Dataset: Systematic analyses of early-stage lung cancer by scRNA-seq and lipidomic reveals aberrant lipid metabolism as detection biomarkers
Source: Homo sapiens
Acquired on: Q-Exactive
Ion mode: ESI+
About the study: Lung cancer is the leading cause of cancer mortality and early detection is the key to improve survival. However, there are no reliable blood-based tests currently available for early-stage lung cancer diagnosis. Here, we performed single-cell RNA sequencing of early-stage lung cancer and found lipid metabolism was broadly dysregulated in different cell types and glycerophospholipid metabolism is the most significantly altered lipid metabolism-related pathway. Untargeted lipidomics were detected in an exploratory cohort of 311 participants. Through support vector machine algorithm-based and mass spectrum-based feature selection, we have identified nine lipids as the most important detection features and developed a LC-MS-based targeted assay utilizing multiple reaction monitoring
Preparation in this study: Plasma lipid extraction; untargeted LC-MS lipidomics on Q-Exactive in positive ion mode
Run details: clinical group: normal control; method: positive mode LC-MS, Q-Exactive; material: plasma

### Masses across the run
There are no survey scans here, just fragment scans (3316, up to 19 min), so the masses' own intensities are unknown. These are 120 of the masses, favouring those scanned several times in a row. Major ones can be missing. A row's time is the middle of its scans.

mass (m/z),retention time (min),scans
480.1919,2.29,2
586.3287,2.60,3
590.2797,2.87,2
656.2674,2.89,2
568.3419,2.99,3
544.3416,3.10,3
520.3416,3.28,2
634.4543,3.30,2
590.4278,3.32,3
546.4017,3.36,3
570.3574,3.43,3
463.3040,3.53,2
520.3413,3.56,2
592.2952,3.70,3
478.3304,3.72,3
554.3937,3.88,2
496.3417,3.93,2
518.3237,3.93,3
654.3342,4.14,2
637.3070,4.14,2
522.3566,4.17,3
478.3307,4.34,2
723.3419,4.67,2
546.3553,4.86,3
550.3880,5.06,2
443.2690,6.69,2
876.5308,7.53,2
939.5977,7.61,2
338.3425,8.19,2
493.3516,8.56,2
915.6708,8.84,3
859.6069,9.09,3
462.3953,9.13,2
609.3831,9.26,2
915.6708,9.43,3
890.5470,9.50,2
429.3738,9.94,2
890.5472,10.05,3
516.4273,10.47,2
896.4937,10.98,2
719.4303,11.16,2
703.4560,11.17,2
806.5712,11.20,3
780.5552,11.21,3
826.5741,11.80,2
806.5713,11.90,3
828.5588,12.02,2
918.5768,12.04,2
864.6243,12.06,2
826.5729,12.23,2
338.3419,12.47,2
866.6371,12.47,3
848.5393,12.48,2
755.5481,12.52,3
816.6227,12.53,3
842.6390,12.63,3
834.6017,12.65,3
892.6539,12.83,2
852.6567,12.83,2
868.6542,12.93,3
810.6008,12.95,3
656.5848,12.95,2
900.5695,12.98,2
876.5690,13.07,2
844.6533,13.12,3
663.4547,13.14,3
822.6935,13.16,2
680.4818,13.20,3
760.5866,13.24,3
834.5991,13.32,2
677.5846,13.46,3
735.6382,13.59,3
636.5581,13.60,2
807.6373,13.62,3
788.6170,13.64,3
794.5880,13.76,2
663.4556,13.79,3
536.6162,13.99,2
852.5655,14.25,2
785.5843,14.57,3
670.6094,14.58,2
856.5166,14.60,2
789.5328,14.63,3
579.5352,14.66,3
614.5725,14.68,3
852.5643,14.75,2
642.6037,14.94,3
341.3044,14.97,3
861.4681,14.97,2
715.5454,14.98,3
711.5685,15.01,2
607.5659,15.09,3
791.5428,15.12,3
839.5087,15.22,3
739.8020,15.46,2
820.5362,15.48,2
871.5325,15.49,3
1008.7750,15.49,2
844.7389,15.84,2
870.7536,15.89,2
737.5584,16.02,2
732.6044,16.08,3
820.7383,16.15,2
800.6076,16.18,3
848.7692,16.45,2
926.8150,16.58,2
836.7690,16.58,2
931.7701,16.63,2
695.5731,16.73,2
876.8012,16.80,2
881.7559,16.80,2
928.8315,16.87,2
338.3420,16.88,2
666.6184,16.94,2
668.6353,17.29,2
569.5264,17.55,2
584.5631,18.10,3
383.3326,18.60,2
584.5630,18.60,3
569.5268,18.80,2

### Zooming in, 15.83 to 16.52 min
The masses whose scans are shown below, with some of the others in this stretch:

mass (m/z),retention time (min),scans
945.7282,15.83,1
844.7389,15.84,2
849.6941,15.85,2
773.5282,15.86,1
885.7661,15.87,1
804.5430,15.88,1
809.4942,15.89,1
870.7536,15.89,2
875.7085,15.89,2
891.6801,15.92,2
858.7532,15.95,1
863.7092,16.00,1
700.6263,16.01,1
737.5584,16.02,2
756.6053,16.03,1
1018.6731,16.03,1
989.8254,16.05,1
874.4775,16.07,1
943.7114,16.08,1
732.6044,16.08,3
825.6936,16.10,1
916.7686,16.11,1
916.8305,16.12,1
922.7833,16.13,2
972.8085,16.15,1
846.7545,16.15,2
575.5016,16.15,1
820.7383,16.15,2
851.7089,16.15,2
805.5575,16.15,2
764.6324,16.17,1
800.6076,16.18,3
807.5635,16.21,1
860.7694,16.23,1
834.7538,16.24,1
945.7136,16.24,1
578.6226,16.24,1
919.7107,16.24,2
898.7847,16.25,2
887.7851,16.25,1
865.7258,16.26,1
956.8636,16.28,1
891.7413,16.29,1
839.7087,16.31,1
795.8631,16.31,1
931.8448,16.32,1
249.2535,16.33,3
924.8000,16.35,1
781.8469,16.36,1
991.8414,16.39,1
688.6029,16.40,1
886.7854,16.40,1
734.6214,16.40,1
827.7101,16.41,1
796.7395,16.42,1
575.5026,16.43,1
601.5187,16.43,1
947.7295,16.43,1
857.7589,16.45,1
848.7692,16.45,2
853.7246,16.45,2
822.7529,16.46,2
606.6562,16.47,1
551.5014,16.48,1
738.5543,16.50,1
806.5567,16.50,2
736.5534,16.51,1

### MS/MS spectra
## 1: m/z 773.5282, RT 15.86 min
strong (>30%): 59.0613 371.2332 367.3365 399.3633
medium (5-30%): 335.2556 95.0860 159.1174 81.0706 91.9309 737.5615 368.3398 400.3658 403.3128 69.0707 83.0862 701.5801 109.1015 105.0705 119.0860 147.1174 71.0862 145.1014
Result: Best ion formula, uncertain: C38H77O15+. The call may need more than this one scan. Some main peaks are unassigned, so the spectrum may be mixed.

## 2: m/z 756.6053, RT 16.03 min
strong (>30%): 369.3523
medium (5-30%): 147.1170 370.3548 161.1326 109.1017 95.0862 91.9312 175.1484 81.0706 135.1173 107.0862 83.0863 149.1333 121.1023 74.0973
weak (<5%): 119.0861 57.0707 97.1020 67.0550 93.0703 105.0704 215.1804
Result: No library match. No confident formula. Fragments with one fitting formula: 149.1333 C11H17+, 147.1170 C11H15+, 135.1173 C10H15+, 121.1023 C9H13+, 109.1017 C8H13+, 107.0862 C8H11+, 95.0862 C7H11+, 83.0863 C6H11+, 81.0706 C6H9+, 74.0973 C4H12N+.

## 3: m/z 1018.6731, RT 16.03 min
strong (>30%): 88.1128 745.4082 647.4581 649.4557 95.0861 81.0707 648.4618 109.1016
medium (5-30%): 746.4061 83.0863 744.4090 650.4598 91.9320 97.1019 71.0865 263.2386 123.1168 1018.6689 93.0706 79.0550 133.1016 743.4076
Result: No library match. No confident formula. Fragments with one fitting formula: 133.1016 C10H13+, 109.1016 C8H13+, 97.1019 C7H13+, 95.0861 C7H11+, 93.0706 C7H9+, 88.1128 C5H14N+, 83.0863 C6H11+, 81.0707 C6H9+, 79.0550 C6H7+, 71.0865 C5H11+.

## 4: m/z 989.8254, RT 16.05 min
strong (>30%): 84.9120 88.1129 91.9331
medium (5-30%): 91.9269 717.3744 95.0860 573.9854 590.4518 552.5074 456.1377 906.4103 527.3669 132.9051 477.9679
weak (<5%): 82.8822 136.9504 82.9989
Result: The ion is C63H109N2O6+. This ion alone may not settle the call. Some main peaks are unassigned, so the spectrum may be mixed.

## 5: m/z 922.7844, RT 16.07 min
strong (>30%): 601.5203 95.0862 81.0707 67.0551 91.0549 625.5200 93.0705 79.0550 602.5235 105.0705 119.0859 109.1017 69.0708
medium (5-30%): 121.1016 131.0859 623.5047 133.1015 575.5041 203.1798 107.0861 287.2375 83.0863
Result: Lipid: TG 56:7 (C59H100O6, [M+NH4]+).
Peak formulas, by exact mass:
67.0551 C5H7+
69.0708 C5H9+
79.0550 C6H7+
81.0707 C6H9+
83.0863 C6H11+
91.0549 C7H7+
93.0705 C7H9+
95.0862 C7H11+
105.0705 C8H9+
107.0861 C8H11+
109.1017 C8H13+
119.0859 C9H11+
121.1016 C9H13+
131.0859 C10H11+
133.1015 C10H13+
203.1798 C15H23+
287.2375 C20H31O+
575.5041 C37H67O4+
601.5203 C39H69O4+
623.5047 C41H67O4+
625.5200 C41H69O4+

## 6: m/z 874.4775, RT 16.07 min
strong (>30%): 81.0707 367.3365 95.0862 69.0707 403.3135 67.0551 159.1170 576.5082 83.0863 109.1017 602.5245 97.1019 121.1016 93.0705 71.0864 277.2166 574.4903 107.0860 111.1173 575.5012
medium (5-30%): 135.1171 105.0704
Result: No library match. No confident formula. Fragments with one fitting formula: 135.1171 C10H15+, 121.1016 C9H13+, 111.1173 C8H15+, 109.1017 C8H13+, 107.0860 C8H11+, 105.0704 C8H9+, 97.1019 C7H13+, 95.0862 C7H11+, 93.0705 C7H9+, 83.0863 C6H11+, 81.0707 C6H9+, 71.0864 C5H11+, 69.0707 C5H9+, 67.0551 C5H7+.

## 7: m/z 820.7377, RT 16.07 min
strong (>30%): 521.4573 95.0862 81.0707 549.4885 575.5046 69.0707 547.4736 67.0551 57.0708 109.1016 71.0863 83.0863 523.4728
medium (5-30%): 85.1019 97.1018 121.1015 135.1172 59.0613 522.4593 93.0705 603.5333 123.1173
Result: [M+NH4]+ of TG 48:2, C51H94O6 (rule-based lipid annotation). Only the total of carbons and double bonds is known.
Peak formulas, by exact mass:
57.0708 C4H9+
67.0551 C5H7+
69.0707 C5H9+
71.0863 C5H11+
81.0707 C6H9+
83.0863 C6H11+
85.1019 C6H13+
93.0705 C7H9+
95.0862 C7H11+
97.1018 C7H13+
109.1016 C8H13+
121.1015 C9H13+
123.1173 C9H15+
135.1172 C10H15+
521.4573 C33H61O4+
523.4728 C33H63O4+
547.4736 C35H63O4+
549.4885 C35H65O4+
575.5046 C37H67O4+

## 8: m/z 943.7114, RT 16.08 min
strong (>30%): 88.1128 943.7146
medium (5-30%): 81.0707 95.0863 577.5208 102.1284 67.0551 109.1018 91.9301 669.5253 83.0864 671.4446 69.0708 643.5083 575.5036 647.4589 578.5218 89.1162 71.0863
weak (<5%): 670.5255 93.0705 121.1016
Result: Elutes with scan 5, and together they fit one molecule, C59H100O6, as [M+NH4]+ there and [M+K]+ here. So this ion is probably C59H100KO6+.

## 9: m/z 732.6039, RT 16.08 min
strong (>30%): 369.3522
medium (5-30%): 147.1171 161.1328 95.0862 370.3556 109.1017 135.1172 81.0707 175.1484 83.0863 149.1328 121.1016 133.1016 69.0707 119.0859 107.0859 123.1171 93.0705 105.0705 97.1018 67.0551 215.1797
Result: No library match. Tentative formulas, best first: C41H82NO9+ 0.19. Fragments with one fitting formula: 161.1328 C12H17+, 149.1328 C11H17+, 147.1171 C11H15+, 135.1172 C10H15+, 133.1016 C10H13+, 123.1171 C9H15+, 121.1016 C9H13+, 119.0859 C9H11+, 109.1017 C8H13+, 107.0859 C8H11+, 105.0705 C8H9+, 97.1018 C7H13+, 95.0862 C7H11+, 93.0705 C7H9+, 83.0863 C6H11+, 81.0707 C6H9+, 69.0707 C5H9+, 67.0551 C5H7+.

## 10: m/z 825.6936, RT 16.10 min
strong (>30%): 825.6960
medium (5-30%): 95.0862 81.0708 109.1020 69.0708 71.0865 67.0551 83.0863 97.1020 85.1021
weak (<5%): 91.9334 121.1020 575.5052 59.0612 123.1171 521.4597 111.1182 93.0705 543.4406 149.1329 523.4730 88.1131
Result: Elutes with scan 7, and the two masses fit one molecule, C51H94O6, as [M+NH4]+ there and [M+Na]+ here. That would make the ion C51H94NaO6+.
Peak formulas, by exact mass:
67.0551 C5H7+
69.0708 C5H9+
71.0865 C5H11+
81.0708 C6H9+
83.0863 C6H11+
85.1021 C6H13+
93.0705 C7H9+
95.0862 C7H11+
97.1020 C7H13+
109.1020 C8H13+
111.1182 C8H15+
121.1020 C9H13+
123.1171 C9H15+
149.1329 C11H17+
825.6960 precursor

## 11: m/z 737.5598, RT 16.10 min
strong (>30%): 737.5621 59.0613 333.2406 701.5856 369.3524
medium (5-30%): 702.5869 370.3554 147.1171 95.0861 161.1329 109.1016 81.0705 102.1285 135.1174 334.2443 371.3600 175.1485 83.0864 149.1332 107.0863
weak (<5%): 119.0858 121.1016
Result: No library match. No confident formula. Precursor loses HCl to 701.5856. Fragments with one fitting formula: 161.1329 C12H17+, 149.1332 C11H17+, 147.1171 C11H15+, 135.1174 C10H15+, 121.1016 C9H13+, 119.0858 C9H11+, 109.1016 C8H13+, 107.0863 C8H11+, 102.1285 C6H16N+, 95.0861 C7H11+, 83.0864 C6H11+, 81.0705 C6H9+, 59.0613 C2H7N2+.

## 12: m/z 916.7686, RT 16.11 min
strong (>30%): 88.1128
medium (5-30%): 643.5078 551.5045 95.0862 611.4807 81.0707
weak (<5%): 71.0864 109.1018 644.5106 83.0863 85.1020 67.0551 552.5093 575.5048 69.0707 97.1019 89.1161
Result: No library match. No confident formula. Fragments with one fitting formula: 95.0862 C7H11+, 88.1128 C5H14N+, 81.0707 C6H9+.

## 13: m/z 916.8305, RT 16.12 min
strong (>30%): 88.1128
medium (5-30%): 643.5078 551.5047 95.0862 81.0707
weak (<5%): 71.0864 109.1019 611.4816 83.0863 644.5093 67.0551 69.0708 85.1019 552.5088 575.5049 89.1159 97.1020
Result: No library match. No confident formula. Fragments with one fitting formula: 95.0862 C7H11+, 88.1128 C5H14N+, 81.0707 C6H9+.

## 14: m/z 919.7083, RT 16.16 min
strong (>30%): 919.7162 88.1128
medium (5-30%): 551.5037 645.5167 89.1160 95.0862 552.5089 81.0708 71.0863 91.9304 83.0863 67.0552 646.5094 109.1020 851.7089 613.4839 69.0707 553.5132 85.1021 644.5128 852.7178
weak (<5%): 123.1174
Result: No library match. No confident formula. Fragments with one fitting formula: 109.1020 C8H13+, 95.0862 C7H11+, 88.1128 C5H14N+, 85.1021 C6H13+, 83.0863 C6H11+, 81.0708 C6H9+, 71.0863 C5H11+, 69.0707 C5H9+, 67.0552 C5H7+.

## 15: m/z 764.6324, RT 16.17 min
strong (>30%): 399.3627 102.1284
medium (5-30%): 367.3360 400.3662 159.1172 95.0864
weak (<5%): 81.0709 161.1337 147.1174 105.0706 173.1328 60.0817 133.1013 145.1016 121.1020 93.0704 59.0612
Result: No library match. No confident formula. Fragments with one fitting formula: 159.1172 C12H15+, 102.1284 C6H16N+, 95.0864 C7H11+.

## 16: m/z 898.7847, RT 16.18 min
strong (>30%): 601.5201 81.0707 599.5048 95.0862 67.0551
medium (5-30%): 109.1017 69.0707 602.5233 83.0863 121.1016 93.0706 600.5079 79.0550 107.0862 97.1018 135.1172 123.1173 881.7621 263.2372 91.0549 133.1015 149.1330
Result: [M+NH4]+ of TG 54:5, C57H100O6 (rule-based lipid annotation).
Peak formulas, by exact mass:
67.0551 C5H7+
69.0707 C5H9+
79.0550 C6H7+
81.0707 C6H9+
83.0863 C6H11+
91.0549 C7H7+
93.0706 C7H9+
95.0862 C7H11+
97.1018 C7H13+
107.0862 C8H11+
109.1017 C8H13+
121.1016 C9H13+
123.1173 C9H15+
133.1015 C10H13+
135.1172 C10H15+
149.1330 C11H17+
263.2372 C18H31O+
599.5048 C39H67O4+
601.5201 C39H69O4+
881.7621 C57H101O6+ (loss of NH3)

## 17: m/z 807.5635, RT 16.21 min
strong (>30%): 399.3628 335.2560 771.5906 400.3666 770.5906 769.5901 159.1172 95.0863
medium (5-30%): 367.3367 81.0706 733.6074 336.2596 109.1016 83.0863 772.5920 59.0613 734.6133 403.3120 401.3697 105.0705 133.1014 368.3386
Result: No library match. No confident formula. Precursor loses HCl to 771.5906. Fragments with one fitting formula: 159.1172 C12H15+, 133.1014 C10H13+, 109.1016 C8H13+, 105.0705 C8H9+, 95.0863 C7H11+, 83.0863 C6H11+, 81.0706 C6H9+, 59.0613 C2H7N2+.

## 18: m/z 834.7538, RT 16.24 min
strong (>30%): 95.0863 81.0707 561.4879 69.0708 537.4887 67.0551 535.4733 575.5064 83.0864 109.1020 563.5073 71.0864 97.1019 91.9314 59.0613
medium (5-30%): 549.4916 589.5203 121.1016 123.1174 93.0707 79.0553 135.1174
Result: Level 3: TG 49:2 | C52H96O6 | [M+NH4]+.
Peak formulas, by exact mass:
67.0551 C5H7+
69.0708 C5H9+
71.0864 C5H11+
79.0553 C6H7+
81.0707 C6H9+
83.0864 C6H11+
93.0707 C7H9+
95.0863 C7H11+
97.1019 C7H13+
109.1020 C8H13+
121.1016 C9H13+
123.1174 C9H15+
135.1174 C10H15+
535.4733 C34H63O4+
537.4887 C34H65O4+
549.4916 C35H65O4+
561.4879 C36H65O4+
563.5073 C36H67O4+
575.5064 C37H67O4+
589.5203 C38H69O4+

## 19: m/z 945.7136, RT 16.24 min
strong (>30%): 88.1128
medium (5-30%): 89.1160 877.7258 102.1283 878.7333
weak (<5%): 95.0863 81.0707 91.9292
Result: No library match. No confident formula. Fragments with one fitting formula: 102.1283 C6H16N+, 88.1128 C5H14N+.

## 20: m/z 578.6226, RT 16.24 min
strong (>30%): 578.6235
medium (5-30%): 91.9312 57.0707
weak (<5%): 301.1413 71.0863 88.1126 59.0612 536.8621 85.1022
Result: Best ion formula, uncertain: C39H80NO+. This scan alone may not settle the call.

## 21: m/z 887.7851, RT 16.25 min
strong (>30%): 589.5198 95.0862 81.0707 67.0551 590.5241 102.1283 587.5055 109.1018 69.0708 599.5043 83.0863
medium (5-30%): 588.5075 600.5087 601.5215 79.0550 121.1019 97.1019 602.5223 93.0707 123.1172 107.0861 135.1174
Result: Best ion formula, uncertain: C55H103N2O6+. This ion alone may not settle the call.
Peak formulas, by exact mass:
67.0551 C5H7+
69.0708 C5H9+
79.0550 C6H7+
81.0707 C6H9+
83.0863 C6H11+
93.0707 C7H9+
95.0862 C7H11+
97.1019 C7H13+
102.1283 C6H16N+
107.0861 C8H11+
109.1018 C8H13+
121.1019 C9H13+
123.1172 C9H15+
135.1174 C10H15+

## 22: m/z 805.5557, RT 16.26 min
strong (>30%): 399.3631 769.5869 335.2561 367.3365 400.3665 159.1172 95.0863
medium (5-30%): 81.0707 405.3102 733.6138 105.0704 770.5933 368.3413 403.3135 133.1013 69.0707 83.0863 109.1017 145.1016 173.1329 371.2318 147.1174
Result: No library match. No confident formula. Fragments with one fitting formula: 173.1329 C13H17+, 159.1172 C12H15+, 147.1174 C11H15+, 145.1016 C11H13+, 133.1013 C10H13+, 109.1017 C8H13+, 105.0704 C8H9+, 95.0863 C7H11+, 83.0863 C6H11+, 81.0707 C6H9+, 69.0707 C5H9+.

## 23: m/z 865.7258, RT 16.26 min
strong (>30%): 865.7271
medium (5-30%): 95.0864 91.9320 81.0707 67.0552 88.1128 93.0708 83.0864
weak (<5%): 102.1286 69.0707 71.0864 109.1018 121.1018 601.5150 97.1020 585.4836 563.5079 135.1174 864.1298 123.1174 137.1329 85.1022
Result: C54H98NaO6+; most likely C54H98O6 as [M+Na]+. No structure assigned. Likely class: Glycerolipids.
Peak formulas, by exact mass:
67.0552 C5H7+
69.0707 C5H9+
71.0864 C5H11+
81.0707 C6H9+
83.0864 C6H11+
85.1022 C6H13+
93.0708 C7H9+
95.0864 C7H11+
97.1020 C7H13+
109.1018 C8H13+
121.1018 C9H13+
123.1174 C9H15+
135.1174 C10H15+
137.1329 C10H17+
865.7271 precursor

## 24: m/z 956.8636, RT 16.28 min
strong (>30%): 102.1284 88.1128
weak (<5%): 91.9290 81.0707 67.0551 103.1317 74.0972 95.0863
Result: Best ion formula, uncertain: C61H114NO6+. This scan alone may not settle the call.

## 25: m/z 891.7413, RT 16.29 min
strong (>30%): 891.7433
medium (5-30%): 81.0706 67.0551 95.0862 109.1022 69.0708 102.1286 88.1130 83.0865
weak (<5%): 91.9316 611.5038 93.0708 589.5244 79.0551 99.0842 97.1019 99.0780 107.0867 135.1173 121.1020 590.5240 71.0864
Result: Best ion formula, uncertain: C56H100NaO6+.
Peak formulas, by exact mass:
67.0551 C5H7+
69.0708 C5H9+
71.0864 C5H11+
79.0551 C6H7+
81.0706 C6H9+
83.0865 C6H11+
93.0708 C7H9+
95.0862 C7H11+
97.1019 C7H13+
107.0867 C8H11+
109.1022 C8H13+
121.1020 C9H13+
135.1173 C10H15+
589.5244 C38H69O4+
891.7433 precursor

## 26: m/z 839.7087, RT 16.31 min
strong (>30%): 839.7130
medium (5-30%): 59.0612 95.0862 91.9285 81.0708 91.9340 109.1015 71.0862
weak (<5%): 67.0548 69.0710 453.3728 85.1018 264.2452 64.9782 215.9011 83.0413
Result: Elutes with scan 18, and together they fit one molecule, C52H96O6, as [M+NH4]+ there and [M+Na]+ here. So this ion is probably C52H96NaO6+.
Peak formulas, by exact mass:
67.0548 C5H7+
69.0710 C5H9+
71.0862 C5H11+
81.0708 C6H9+
85.1018 C6H13+
95.0862 C7H11+
109.1015 C8H13+
839.7130 precursor

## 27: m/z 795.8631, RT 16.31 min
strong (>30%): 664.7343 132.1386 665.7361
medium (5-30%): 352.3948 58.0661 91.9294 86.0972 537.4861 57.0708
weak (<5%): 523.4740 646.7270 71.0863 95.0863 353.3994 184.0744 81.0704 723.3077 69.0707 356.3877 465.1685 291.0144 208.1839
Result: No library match. No confident formula. Fragments with one fitting formula: 132.1386 C7H18NO+, 86.0972 C5H12N+, 58.0661 C3H8N+, 57.0708 C4H9+.

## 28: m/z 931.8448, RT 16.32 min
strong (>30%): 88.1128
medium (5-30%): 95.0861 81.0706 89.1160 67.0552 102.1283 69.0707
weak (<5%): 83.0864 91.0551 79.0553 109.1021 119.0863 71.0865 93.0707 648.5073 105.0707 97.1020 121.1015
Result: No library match. No confident formula. Fragments with one fitting formula: 102.1283 C6H16N+, 95.0861 C7H11+, 88.1128 C5H14N+, 81.0706 C6H9+, 69.0707 C5H9+, 67.0552 C5H7+.

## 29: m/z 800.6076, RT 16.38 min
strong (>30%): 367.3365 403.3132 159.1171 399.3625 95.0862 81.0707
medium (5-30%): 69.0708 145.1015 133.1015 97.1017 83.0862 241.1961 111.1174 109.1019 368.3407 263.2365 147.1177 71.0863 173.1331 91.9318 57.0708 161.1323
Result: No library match. No confident formula. Fragments with one fitting formula: 173.1331 C13H17+, 159.1171 C12H15+, 147.1177 C11H15+, 145.1015 C11H13+, 133.1015 C10H13+, 111.1174 C8H15+, 109.1019 C8H13+, 97.1017 C7H13+, 95.0862 C7H11+, 83.0862 C6H11+, 81.0707 C6H9+, 71.0863 C5H11+, 69.0708 C5H9+, 57.0708 C4H9+.

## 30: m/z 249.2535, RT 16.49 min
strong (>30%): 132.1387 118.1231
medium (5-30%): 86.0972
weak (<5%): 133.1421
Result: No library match. No confident formula. Fragments with one fitting formula: 132.1387 C7H18NO+, 118.1231 C6H16NO+.

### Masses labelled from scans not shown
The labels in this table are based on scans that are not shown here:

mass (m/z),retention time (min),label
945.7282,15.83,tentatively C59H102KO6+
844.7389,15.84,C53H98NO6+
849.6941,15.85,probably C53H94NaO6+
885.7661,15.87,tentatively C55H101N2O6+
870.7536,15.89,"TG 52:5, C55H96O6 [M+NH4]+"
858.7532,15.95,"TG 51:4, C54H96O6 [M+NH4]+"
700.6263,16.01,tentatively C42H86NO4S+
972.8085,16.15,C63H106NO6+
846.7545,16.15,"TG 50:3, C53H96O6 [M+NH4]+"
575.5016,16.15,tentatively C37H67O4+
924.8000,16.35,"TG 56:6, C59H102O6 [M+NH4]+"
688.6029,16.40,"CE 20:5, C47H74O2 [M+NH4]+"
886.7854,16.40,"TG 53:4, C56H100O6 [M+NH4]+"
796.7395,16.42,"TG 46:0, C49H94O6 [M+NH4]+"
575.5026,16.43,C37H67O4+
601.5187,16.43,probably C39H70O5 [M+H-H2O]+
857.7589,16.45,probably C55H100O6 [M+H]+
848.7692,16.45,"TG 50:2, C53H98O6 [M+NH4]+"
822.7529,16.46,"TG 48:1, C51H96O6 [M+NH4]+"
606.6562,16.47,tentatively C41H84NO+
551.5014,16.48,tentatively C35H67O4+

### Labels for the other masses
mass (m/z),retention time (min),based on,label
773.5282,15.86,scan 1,tentatively C38H77O15+ (the spectrum may be mixed)
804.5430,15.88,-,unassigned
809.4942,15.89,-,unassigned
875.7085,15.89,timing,probably [M+Na]+ of the molecule that gives 870.7536 (TG 52:5)
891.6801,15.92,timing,probably [M+K]+ of the molecule that gives 870.7536 (TG 52:5)
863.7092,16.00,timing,probably [M+Na]+ of the molecule that gives 858.7532 (TG 51:4)
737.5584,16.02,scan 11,unassigned
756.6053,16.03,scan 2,unassigned
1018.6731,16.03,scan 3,unassigned
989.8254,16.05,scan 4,probably C63H109N2O6+ (the spectrum may be mixed)
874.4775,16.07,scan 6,unassigned
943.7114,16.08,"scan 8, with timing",probably [M+K]+ of the molecule that gives 922.7833 (TG 56:7)
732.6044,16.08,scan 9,unassigned
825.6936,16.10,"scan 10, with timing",probably [M+Na]+ of the molecule that gives 820.7383 (TG 48:2)
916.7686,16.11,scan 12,unassigned
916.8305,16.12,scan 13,unassigned
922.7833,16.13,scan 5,"TG 56:7, C59H100O6 [M+NH4]+"
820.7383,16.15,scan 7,"TG 48:2, C51H94O6 [M+NH4]+"
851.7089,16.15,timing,probably [M+Na]+ of the molecule that gives 846.7545 (TG 50:3)
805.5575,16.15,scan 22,unassigned
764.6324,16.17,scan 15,unassigned
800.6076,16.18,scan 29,unassigned
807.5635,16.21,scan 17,unassigned
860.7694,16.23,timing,probably [M+NH4]+ of the molecule that gives 865.7258 (C54H98O6)
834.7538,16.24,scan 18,"TG 49:2, C52H96O6 [M+NH4]+"
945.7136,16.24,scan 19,unassigned
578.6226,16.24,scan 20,tentatively C39H80NO+
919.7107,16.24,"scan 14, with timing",probably [M+K]+ of the molecule that gives 898.7847 (TG 54:5)
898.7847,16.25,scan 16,"TG 54:5, C57H100O6 [M+NH4]+"
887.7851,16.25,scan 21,tentatively C55H103N2O6+
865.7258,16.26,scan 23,probably C54H98O6 [M+Na]+
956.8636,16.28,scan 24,tentatively C61H114NO6+
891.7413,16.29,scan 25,tentatively C56H100NaO6+
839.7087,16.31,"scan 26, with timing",probably [M+Na]+ of the molecule that gives 834.7538 (TG 49:2)
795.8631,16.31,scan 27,unassigned
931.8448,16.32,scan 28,unassigned
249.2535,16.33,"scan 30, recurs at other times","unassigned (perhaps background, or a peak's tail)"
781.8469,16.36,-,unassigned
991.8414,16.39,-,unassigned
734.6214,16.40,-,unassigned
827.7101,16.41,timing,probably [M+Na]+ of the molecule that gives 822.7529 (TG 48:1)
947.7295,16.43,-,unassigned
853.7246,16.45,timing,probably [M+Na]+ of the molecule that gives 848.7692 (TG 50:2)
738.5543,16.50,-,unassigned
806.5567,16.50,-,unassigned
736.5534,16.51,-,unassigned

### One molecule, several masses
- At 15.89 min, 3 masses probably come from one molecule, TG 52:5 (C55H96O6): 870.7536 [M+NH4]+, 875.7085 [M+Na]+ and 891.6801 [M+K]+.
- At 15.95 min, 2 masses probably come from one molecule, TG 51:4 (C54H96O6): 858.7532 [M+NH4]+ and 863.7092 [M+Na]+.
- At 16.13 min, 2 masses probably come from one molecule, TG 56:7 (C59H100O6): 922.7833 [M+NH4]+ and 943.7114 [M+K]+.
- At 16.15 min, 2 masses probably come from one molecule, TG 50:3 (C53H96O6): 846.7545 [M+NH4]+ and 851.7089 [M+Na]+.
- At 16.15 min, 2 masses probably come from one molecule, TG 48:2 (C51H94O6): 820.7383 [M+NH4]+ and 825.6936 [M+Na]+.
- At 16.24 min, 2 masses probably come from one molecule, TG 49:2 (C52H96O6): 834.7538 [M+NH4]+ and 839.7087 [M+Na]+.
- At 16.25 min, 2 masses probably come from one molecule, TG 54:5 (C57H100O6): 898.7847 [M+NH4]+ and 919.7107 [M+K]+.
- At 16.26 min, 2 masses probably come from one molecule, C54H98O6: 865.7258 [M+Na]+ and 860.7694 [M+NH4]+.
- At 16.45 min, 2 masses probably come from one molecule, TG 50:2 (C53H98O6): 848.7692 [M+NH4]+ and 853.7246 [M+Na]+.
- At 16.46 min, 2 masses probably come from one molecule, TG 48:1 (C51H96O6): 822.7529 [M+NH4]+ and 827.7101 [M+Na]+.